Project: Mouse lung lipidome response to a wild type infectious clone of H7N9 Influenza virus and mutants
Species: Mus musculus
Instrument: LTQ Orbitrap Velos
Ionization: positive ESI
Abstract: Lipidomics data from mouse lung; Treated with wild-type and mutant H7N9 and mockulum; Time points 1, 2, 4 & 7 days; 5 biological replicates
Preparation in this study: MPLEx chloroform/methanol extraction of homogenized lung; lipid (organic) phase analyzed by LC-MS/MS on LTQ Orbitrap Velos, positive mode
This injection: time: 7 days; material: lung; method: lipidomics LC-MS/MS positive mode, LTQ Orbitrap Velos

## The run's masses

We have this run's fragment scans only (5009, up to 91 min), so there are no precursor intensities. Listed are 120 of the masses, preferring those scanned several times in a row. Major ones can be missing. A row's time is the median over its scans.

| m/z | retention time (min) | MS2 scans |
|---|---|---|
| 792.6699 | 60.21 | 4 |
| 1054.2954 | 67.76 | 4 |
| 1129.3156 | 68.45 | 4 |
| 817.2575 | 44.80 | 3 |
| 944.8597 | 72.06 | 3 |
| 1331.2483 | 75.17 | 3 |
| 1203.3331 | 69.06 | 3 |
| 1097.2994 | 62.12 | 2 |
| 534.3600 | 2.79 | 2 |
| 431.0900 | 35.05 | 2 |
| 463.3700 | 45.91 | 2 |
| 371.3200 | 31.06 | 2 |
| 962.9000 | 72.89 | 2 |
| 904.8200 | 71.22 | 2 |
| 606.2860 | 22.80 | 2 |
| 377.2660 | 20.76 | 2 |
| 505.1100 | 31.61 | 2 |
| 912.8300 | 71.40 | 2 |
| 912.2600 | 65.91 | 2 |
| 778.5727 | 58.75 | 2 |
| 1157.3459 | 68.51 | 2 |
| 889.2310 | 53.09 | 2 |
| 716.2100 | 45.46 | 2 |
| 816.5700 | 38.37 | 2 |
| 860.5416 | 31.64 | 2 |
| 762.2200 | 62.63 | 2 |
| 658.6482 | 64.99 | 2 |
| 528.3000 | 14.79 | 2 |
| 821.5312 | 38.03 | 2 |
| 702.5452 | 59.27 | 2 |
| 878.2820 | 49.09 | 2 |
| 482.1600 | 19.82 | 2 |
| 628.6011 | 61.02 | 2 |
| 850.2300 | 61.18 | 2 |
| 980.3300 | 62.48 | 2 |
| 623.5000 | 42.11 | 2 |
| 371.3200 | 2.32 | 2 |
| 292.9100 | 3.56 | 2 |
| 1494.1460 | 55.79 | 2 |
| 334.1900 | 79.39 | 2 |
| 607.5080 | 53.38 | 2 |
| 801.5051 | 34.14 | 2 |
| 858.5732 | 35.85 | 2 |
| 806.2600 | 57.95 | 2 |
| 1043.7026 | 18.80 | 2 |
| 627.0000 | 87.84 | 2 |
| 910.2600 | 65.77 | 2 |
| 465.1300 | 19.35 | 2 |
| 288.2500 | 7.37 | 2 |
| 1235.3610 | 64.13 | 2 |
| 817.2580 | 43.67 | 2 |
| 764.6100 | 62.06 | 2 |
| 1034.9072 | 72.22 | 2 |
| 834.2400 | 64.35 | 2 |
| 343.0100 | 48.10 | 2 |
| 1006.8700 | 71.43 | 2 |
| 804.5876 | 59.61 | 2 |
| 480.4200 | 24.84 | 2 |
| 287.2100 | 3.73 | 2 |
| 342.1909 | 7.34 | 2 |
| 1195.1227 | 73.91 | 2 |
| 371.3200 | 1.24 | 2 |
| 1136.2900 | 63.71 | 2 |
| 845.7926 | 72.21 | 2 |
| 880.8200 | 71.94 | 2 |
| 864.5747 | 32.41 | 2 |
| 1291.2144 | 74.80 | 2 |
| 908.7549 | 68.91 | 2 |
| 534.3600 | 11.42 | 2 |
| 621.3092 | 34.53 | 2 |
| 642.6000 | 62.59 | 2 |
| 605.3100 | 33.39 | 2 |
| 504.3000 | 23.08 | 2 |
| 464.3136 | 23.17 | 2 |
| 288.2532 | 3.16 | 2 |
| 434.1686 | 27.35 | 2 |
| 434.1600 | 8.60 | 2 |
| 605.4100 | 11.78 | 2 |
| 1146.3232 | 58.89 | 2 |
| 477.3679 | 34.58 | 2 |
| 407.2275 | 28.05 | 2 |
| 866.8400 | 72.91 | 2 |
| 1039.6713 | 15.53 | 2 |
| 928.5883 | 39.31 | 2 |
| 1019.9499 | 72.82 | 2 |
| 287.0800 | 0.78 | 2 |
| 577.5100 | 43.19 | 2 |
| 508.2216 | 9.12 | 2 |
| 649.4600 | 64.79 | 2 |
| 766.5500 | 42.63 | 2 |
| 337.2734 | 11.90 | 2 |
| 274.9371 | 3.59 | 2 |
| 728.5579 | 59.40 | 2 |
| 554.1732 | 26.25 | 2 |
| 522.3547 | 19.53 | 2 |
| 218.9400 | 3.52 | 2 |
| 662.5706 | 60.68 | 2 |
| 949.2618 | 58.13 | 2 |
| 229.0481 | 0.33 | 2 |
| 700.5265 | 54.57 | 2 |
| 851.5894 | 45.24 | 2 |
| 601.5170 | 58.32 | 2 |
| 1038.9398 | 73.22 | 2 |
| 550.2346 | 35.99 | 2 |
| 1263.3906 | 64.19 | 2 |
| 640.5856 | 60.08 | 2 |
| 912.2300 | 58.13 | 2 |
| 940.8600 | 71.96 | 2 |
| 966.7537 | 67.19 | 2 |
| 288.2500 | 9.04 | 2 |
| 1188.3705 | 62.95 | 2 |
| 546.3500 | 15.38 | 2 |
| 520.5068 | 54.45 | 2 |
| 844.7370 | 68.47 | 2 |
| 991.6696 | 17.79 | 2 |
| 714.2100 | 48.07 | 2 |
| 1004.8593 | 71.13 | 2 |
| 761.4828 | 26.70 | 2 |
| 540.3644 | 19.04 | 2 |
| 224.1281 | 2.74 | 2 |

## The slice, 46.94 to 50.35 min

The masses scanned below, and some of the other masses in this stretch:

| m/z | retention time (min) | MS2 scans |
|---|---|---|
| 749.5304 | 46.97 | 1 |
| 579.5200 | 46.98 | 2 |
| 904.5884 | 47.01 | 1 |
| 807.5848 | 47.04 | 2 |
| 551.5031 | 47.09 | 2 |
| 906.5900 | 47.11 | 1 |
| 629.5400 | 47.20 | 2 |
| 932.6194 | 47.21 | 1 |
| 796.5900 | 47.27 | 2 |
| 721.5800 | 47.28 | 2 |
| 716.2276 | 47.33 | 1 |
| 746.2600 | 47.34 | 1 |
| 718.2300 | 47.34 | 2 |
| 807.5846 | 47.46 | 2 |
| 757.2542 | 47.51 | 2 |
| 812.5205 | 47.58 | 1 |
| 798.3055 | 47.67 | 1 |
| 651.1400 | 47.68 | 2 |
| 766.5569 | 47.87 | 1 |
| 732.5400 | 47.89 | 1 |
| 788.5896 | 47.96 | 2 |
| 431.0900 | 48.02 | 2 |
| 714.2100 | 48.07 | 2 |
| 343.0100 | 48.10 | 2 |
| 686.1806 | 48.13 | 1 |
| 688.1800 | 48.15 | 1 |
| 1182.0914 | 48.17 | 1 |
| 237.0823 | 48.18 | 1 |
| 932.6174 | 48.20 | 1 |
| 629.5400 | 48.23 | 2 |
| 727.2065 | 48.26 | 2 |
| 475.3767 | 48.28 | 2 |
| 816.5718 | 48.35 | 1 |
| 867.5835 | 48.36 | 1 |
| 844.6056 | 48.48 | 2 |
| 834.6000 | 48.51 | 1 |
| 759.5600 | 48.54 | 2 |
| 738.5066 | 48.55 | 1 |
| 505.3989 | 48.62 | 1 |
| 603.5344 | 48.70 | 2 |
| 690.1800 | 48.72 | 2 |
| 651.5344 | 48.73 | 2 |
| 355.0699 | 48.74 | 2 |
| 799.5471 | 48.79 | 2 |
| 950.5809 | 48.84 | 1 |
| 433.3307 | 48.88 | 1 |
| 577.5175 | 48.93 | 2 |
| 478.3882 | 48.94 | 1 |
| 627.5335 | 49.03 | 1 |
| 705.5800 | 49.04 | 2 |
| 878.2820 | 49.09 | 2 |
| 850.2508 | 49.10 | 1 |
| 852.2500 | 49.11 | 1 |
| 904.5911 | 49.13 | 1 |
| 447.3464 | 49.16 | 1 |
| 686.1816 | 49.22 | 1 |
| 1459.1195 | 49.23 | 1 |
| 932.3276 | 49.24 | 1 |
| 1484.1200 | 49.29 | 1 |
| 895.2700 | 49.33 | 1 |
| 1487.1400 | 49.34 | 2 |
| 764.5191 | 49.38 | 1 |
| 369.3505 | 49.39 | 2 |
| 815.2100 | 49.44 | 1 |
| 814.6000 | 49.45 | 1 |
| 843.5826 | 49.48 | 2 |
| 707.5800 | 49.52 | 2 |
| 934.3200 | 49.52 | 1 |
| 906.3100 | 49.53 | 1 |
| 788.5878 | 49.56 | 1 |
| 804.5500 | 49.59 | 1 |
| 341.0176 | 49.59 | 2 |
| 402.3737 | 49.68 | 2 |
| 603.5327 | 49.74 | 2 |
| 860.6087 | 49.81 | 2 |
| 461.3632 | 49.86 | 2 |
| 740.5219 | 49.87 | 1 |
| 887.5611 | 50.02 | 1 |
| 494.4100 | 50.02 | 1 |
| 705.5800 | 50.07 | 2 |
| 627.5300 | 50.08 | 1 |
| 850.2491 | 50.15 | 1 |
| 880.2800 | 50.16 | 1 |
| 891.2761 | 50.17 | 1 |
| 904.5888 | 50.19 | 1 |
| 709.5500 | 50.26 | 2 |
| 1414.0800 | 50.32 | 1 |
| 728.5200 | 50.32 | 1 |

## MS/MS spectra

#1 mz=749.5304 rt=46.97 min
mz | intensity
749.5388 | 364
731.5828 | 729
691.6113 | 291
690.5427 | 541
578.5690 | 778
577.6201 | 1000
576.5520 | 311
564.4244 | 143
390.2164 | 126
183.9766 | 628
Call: Best ion formula, uncertain: C40H78O10P+. This ion alone may not settle the call.

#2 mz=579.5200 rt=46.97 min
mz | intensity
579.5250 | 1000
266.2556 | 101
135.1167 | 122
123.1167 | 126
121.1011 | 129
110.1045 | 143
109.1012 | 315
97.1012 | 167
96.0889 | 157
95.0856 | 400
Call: By mass alone: 135.1167 C10H15+, 123.1167 C9H15+, 121.1011 C9H13+, 109.1012 C8H13+, 97.1012 C7H13+, 95.0856 C7H11+.

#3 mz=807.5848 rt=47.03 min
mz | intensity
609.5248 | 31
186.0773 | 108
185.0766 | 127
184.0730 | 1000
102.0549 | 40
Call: Probably PC 34:2;O2, C42H80NO10P, as [M+NH4]+.
Annotated peaks: 102.0549 = C4H8NO2+ | 184.0730 = C5H15NO4P+

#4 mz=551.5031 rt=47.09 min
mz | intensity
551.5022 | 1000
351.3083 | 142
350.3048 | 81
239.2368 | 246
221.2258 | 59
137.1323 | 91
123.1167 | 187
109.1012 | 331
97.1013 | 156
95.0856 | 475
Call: Ion formula C35H67O4+; adduct and structure open.
Annotated peaks: 95.0856 = C7H11+ | 97.1013 = C7H13+ | 109.1012 = C8H13+ | 123.1167 = C9H15+ | 137.1323 = C10H17+ | 221.2258 = C16H29+ | 239.2368 = C16H31O+ | 551.5022 = precursor

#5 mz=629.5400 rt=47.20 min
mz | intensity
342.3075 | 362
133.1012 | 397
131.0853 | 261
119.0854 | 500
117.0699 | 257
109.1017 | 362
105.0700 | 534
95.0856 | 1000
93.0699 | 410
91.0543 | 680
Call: By mass alone: 133.1012 C10H13+, 131.0853 C10H11+, 119.0854 C9H11+, 117.0699 C9H9+, 109.1017 C8H13+, 105.0700 C8H9+, 95.0856 C7H11+, 93.0699 C7H9+, 91.0543 C7H7+. Often a marker: 91.0543 (benzyl or tropylium); isomers are possible.

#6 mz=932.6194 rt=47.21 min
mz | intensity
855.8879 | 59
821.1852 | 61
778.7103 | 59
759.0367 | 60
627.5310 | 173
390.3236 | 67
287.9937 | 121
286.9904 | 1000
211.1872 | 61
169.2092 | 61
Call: Best ion formula, uncertain: C49H91NO13P+. This scan alone may not settle the call.

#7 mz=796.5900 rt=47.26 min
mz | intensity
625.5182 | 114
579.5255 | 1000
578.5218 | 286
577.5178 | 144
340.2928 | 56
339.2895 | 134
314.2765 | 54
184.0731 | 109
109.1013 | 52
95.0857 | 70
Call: By mass alone: 109.1013 C8H13+, 95.0857 C7H11+.

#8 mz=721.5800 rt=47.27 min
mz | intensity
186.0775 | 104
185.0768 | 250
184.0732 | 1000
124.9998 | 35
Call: Likely formula C39H81N2O7P ([M+H]+, ion C39H82N2O7P+).
Annotated peaks: 184.0732 = C5H15NO4P+

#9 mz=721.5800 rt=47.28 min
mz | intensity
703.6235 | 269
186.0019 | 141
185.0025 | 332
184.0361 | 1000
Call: Tentatively the lipid SM 34:0;O3 (C39H81N2O7P, [M+H]+). This scan alone may not settle the call.
Annotated peaks: 184.0361 = C4H11NO5P+

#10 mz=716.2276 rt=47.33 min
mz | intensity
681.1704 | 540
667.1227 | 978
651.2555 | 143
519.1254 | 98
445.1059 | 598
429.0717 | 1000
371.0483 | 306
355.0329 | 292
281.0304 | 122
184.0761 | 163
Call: Reads as siloxane background ion. This scan alone may not settle the call.

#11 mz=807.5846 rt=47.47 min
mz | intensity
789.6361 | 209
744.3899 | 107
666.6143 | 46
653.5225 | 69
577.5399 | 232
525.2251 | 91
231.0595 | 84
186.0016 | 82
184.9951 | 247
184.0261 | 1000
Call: Probably PC 34:2;O2, C42H80NO10P, as [M+NH4]+. This scan alone may not settle the call.
Annotated peaks: 184.9951 = C2H6N2O6P+

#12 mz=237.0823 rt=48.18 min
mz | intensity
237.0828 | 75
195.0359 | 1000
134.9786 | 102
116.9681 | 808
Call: Reads as inorganic or metal-containing ion.

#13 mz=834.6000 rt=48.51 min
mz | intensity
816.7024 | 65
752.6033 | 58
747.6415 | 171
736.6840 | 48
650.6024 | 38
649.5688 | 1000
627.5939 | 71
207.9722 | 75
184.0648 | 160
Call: Best ion formula, uncertain: C48H85NO8P+.
Annotated peaks: 627.5939 = C39H79O5+ | 649.5688 = C41H78O3P+

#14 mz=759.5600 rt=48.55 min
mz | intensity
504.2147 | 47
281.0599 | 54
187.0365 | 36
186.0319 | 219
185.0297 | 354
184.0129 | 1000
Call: Tentative formulas, best first: C41H80N2O8P+, score 0.09.

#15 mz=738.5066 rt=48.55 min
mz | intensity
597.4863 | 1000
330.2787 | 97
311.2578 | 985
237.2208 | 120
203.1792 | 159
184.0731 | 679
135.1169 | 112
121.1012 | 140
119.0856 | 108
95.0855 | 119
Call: Ion formula C41H73NO8P+; adduct and structure open.
Annotated peaks: 95.0855 = C7H11+ | 119.0856 = C9H11+ | 121.1012 = C9H13+ | 135.1169 = C10H15+ | 184.0731 = C5H15NO4P+ | 203.1792 = C15H23+ | 237.2208 = C16H29O+ | 311.2578 = C19H35O3+ | 330.2787 = C22H36NO+

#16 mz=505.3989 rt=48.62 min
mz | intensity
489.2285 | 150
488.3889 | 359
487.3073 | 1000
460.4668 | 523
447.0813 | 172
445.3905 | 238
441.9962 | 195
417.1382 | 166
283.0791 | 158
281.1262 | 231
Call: Best ion formula, uncertain: C30H53N2O4+. This scan alone may not settle the call. Much of the strong signal is not assigned to this ion.

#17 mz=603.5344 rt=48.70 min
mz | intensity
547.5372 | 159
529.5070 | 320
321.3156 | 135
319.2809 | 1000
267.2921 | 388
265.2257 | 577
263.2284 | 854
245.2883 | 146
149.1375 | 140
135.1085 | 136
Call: Ion formula C39H71O4+; adduct and structure open. This scan alone may not settle the call.

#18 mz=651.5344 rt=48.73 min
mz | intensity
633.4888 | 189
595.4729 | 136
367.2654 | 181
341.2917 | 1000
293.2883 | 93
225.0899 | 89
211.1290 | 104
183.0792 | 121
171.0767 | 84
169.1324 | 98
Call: Ion formula C43H71O4+; adduct and structure open. This scan alone may not settle the call. Much of the strong signal is not assigned to this ion.

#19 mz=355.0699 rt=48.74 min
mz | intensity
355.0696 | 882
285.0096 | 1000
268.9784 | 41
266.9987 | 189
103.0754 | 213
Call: Reads as siloxane background ion.

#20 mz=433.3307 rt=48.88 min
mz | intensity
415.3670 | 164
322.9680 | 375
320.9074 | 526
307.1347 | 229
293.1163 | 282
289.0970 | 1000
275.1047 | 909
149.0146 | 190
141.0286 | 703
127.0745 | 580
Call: Best ion formula, uncertain: C27H45O4+. Much of the strong signal is not assigned to this ion.

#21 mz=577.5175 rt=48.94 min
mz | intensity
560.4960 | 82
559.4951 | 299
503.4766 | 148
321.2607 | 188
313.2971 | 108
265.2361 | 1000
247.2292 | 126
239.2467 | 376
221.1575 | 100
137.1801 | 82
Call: Ion formula C37H69O4+; adduct and structure open. This scan alone may not settle the call.

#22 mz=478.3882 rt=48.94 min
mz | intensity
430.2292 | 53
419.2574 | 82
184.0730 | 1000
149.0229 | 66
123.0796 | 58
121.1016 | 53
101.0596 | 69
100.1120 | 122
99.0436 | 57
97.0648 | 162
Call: By mass alone: 121.1016 C9H13+, 101.0596 C5H9O2+, 100.1120 C6H14N+, 97.0648 C6H9O+.

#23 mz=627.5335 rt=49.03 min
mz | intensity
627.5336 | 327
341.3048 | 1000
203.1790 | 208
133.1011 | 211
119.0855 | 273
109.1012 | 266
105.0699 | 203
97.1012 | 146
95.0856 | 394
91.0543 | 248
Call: Best ion formula, uncertain: C41H71O4+.
Annotated peaks: 91.0543 = C7H7+ | 95.0856 = C7H11+ | 97.1012 = C7H13+ | 105.0699 = C8H9+ | 109.1012 = C8H13+ | 119.0855 = C9H11+ | 133.1011 = C10H13+ | 203.1790 = C15H23+ | 341.3048 = C21H41O3+ | 627.5336 = precursor

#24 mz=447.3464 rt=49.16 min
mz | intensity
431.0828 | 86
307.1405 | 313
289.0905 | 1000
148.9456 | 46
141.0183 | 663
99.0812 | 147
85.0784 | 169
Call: Best ion formula, uncertain: C28H47O4+. Much of the strong signal is not assigned to this ion.

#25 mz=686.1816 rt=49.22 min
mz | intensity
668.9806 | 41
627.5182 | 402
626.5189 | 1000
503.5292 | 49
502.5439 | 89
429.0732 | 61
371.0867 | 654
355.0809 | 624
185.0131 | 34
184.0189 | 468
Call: Reads as siloxane background ion. This scan alone may not settle the call.

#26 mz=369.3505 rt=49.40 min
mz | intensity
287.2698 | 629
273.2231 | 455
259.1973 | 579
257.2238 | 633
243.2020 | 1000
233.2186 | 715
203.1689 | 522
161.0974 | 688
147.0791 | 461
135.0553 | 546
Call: Ion formula C27H45+; adduct and structure open. This scan alone may not settle the call. Much of the strong signal is not assigned to this ion.

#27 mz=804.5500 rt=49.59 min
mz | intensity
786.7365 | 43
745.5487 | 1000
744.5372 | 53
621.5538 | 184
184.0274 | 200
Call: Best ion formula, uncertain: C44H80NNaO8P+.

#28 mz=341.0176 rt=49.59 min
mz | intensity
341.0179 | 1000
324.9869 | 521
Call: Tentative formulas, best first: C14H14ClN2O2S2+, score 0.36.

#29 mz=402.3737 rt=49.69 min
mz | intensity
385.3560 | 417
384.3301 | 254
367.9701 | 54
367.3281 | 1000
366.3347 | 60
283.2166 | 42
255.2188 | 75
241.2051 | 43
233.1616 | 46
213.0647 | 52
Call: Ion formula C27H48NO+; adduct and structure open. This scan alone may not settle the call. Much of the strong signal is not assigned to this ion.

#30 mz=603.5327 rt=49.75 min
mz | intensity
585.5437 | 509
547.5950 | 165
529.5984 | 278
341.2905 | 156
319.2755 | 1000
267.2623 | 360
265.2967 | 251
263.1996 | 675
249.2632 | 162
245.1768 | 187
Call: Best ion formula, uncertain: C39H71O4+.

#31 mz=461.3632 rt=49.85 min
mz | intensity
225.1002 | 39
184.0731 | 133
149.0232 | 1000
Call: Likely formula C29H48O4 ([M+H]+, ion C29H49O4+).
Annotated peaks: 149.0232 = C8H5O3+
Ranked candidates for C29H48O4 [M+H]+: 1-O-decyl 2-O-undecyl benzene-1,2-dicarboxylate, CCCCCCCCCCCOC(=O)c1ccccc1C(=O)OCCCCCCCCCC: 0.23 | 2-henicosoxycarbonylbenzoic acid, CCCCCCCCCCCCCCCCCCCCCOC(=O)c1ccccc1C(=O)O: 0.11 | not listed: 0.66

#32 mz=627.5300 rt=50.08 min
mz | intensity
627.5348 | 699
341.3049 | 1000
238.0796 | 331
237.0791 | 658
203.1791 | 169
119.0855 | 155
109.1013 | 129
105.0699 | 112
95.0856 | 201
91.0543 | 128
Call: Best ion formula, uncertain: C41H71O4+.
Annotated peaks: 91.0543 = C7H7+ | 95.0856 = C7H11+ | 105.0699 = C8H9+ | 109.1013 = C8H13+ | 119.0855 = C9H11+ | 203.1791 = C15H23+ | 341.3049 = C21H41O3+ | 627.5348 = precursor

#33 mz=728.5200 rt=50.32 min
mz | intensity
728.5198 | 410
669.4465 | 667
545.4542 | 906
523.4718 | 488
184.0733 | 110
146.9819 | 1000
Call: Likely formula C38H76NO8P ([M+Na]+, ion C38H76NNaO8P+).
Annotated peaks: 146.9819 = C2H5NaO4P+ | 669.4465 = C35H67NaO8P+ loss of C3H9N | 728.5198 = precursor

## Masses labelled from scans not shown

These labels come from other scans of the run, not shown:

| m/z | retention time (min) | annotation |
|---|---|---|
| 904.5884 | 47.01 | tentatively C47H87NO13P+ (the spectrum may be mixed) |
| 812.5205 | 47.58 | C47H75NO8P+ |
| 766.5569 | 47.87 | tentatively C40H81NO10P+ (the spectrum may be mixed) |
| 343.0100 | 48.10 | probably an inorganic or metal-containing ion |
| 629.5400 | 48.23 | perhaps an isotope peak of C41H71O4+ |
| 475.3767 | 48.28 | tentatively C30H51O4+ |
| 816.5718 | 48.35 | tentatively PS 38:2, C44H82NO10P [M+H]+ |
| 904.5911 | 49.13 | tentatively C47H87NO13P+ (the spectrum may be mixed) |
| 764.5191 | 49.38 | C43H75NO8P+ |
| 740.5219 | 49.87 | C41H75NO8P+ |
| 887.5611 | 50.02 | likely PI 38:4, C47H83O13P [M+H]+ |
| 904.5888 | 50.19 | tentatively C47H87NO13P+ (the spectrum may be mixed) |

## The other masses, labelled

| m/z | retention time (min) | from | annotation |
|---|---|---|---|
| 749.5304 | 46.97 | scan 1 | tentatively C40H78O10P+ |
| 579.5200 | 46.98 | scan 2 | no label |
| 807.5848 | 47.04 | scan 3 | likely PC 34:2;O2, C42H80NO10P [M+NH4]+ |
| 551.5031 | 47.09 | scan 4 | C35H67O4+ |
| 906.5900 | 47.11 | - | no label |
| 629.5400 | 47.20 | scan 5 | no label |
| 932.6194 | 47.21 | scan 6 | tentatively C49H91NO13P+ |
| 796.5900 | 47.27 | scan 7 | no label |
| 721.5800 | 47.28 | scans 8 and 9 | tentatively SM 34:0;O3, C39H81N2O7P [M+H]+ |
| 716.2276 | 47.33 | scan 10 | probably a siloxane background ion |
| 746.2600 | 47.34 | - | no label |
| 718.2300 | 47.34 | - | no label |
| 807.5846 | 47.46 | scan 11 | likely PC 34:2;O2, C42H80NO10P [M+NH4]+ |
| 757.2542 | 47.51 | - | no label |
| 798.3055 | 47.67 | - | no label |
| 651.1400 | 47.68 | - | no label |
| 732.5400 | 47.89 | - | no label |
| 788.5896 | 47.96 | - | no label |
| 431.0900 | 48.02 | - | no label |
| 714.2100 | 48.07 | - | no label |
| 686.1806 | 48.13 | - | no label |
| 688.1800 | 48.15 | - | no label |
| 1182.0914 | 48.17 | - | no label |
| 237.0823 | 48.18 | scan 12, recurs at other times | probably an inorganic or metal-containing ion (perhaps background, or a peak's tail) |
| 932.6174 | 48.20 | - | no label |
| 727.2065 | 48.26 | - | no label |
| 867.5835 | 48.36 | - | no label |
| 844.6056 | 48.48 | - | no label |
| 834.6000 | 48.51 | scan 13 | tentatively C48H85NO8P+ |
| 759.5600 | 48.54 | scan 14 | no label |
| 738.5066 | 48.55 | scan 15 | C41H73NO8P+ |
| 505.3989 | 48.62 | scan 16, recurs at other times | tentatively C30H53N2O4+ (the spectrum may be mixed) (perhaps background, or a peak's tail) |
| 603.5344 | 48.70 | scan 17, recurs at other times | probably C39H71O4+ (perhaps background, or a peak's tail) |
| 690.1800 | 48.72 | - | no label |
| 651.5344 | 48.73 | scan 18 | probably C43H71O4+ (the spectrum may be mixed) |
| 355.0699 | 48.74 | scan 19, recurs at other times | probably a siloxane background ion (perhaps background, or a peak's tail) |
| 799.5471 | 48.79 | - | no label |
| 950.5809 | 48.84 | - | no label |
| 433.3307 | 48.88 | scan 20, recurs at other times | tentatively C27H45O4+ (the spectrum may be mixed) (perhaps background, or a peak's tail) |
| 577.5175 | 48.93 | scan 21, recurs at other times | probably C37H69O4+ (perhaps background, or a peak's tail) |
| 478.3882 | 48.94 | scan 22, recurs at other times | no label (perhaps background, or a peak's tail) |
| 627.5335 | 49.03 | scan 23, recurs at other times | tentatively C41H71O4+ (perhaps background, or a peak's tail) |
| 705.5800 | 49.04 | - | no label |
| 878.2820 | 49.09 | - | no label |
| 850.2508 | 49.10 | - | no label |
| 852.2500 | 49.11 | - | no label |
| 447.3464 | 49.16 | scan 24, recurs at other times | tentatively C28H47O4+ (the spectrum may be mixed) (perhaps background, or a peak's tail) |
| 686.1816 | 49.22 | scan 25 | probably a siloxane background ion |
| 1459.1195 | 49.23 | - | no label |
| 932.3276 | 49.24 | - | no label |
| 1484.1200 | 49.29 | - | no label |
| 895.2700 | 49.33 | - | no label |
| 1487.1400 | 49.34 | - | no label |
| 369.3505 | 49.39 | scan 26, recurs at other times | probably C27H45+ (the spectrum may be mixed) (perhaps background, or a peak's tail) |
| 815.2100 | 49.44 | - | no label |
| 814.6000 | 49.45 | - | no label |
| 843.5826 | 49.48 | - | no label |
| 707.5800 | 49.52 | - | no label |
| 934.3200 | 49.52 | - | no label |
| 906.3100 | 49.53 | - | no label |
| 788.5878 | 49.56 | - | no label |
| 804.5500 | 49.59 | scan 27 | tentatively C44H80NNaO8P+ |
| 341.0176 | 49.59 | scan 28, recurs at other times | no label (perhaps background, or a peak's tail) |
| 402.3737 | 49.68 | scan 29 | probably C27H48NO+ (the spectrum may be mixed) |
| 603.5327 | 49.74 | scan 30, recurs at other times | tentatively C39H71O4+ (perhaps background, or a peak's tail) |
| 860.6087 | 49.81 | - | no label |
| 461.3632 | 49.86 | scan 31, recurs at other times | probably C29H48O4 [M+H]+ (perhaps background, or a peak's tail) |
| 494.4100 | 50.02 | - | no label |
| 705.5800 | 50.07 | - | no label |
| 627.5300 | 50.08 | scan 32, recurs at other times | tentatively C41H71O4+ (perhaps background, or a peak's tail) |
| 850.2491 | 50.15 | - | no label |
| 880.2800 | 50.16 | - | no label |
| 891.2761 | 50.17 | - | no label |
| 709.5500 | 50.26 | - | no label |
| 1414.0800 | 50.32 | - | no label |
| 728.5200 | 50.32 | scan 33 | probably C38H76NO8P [M+Na]+ |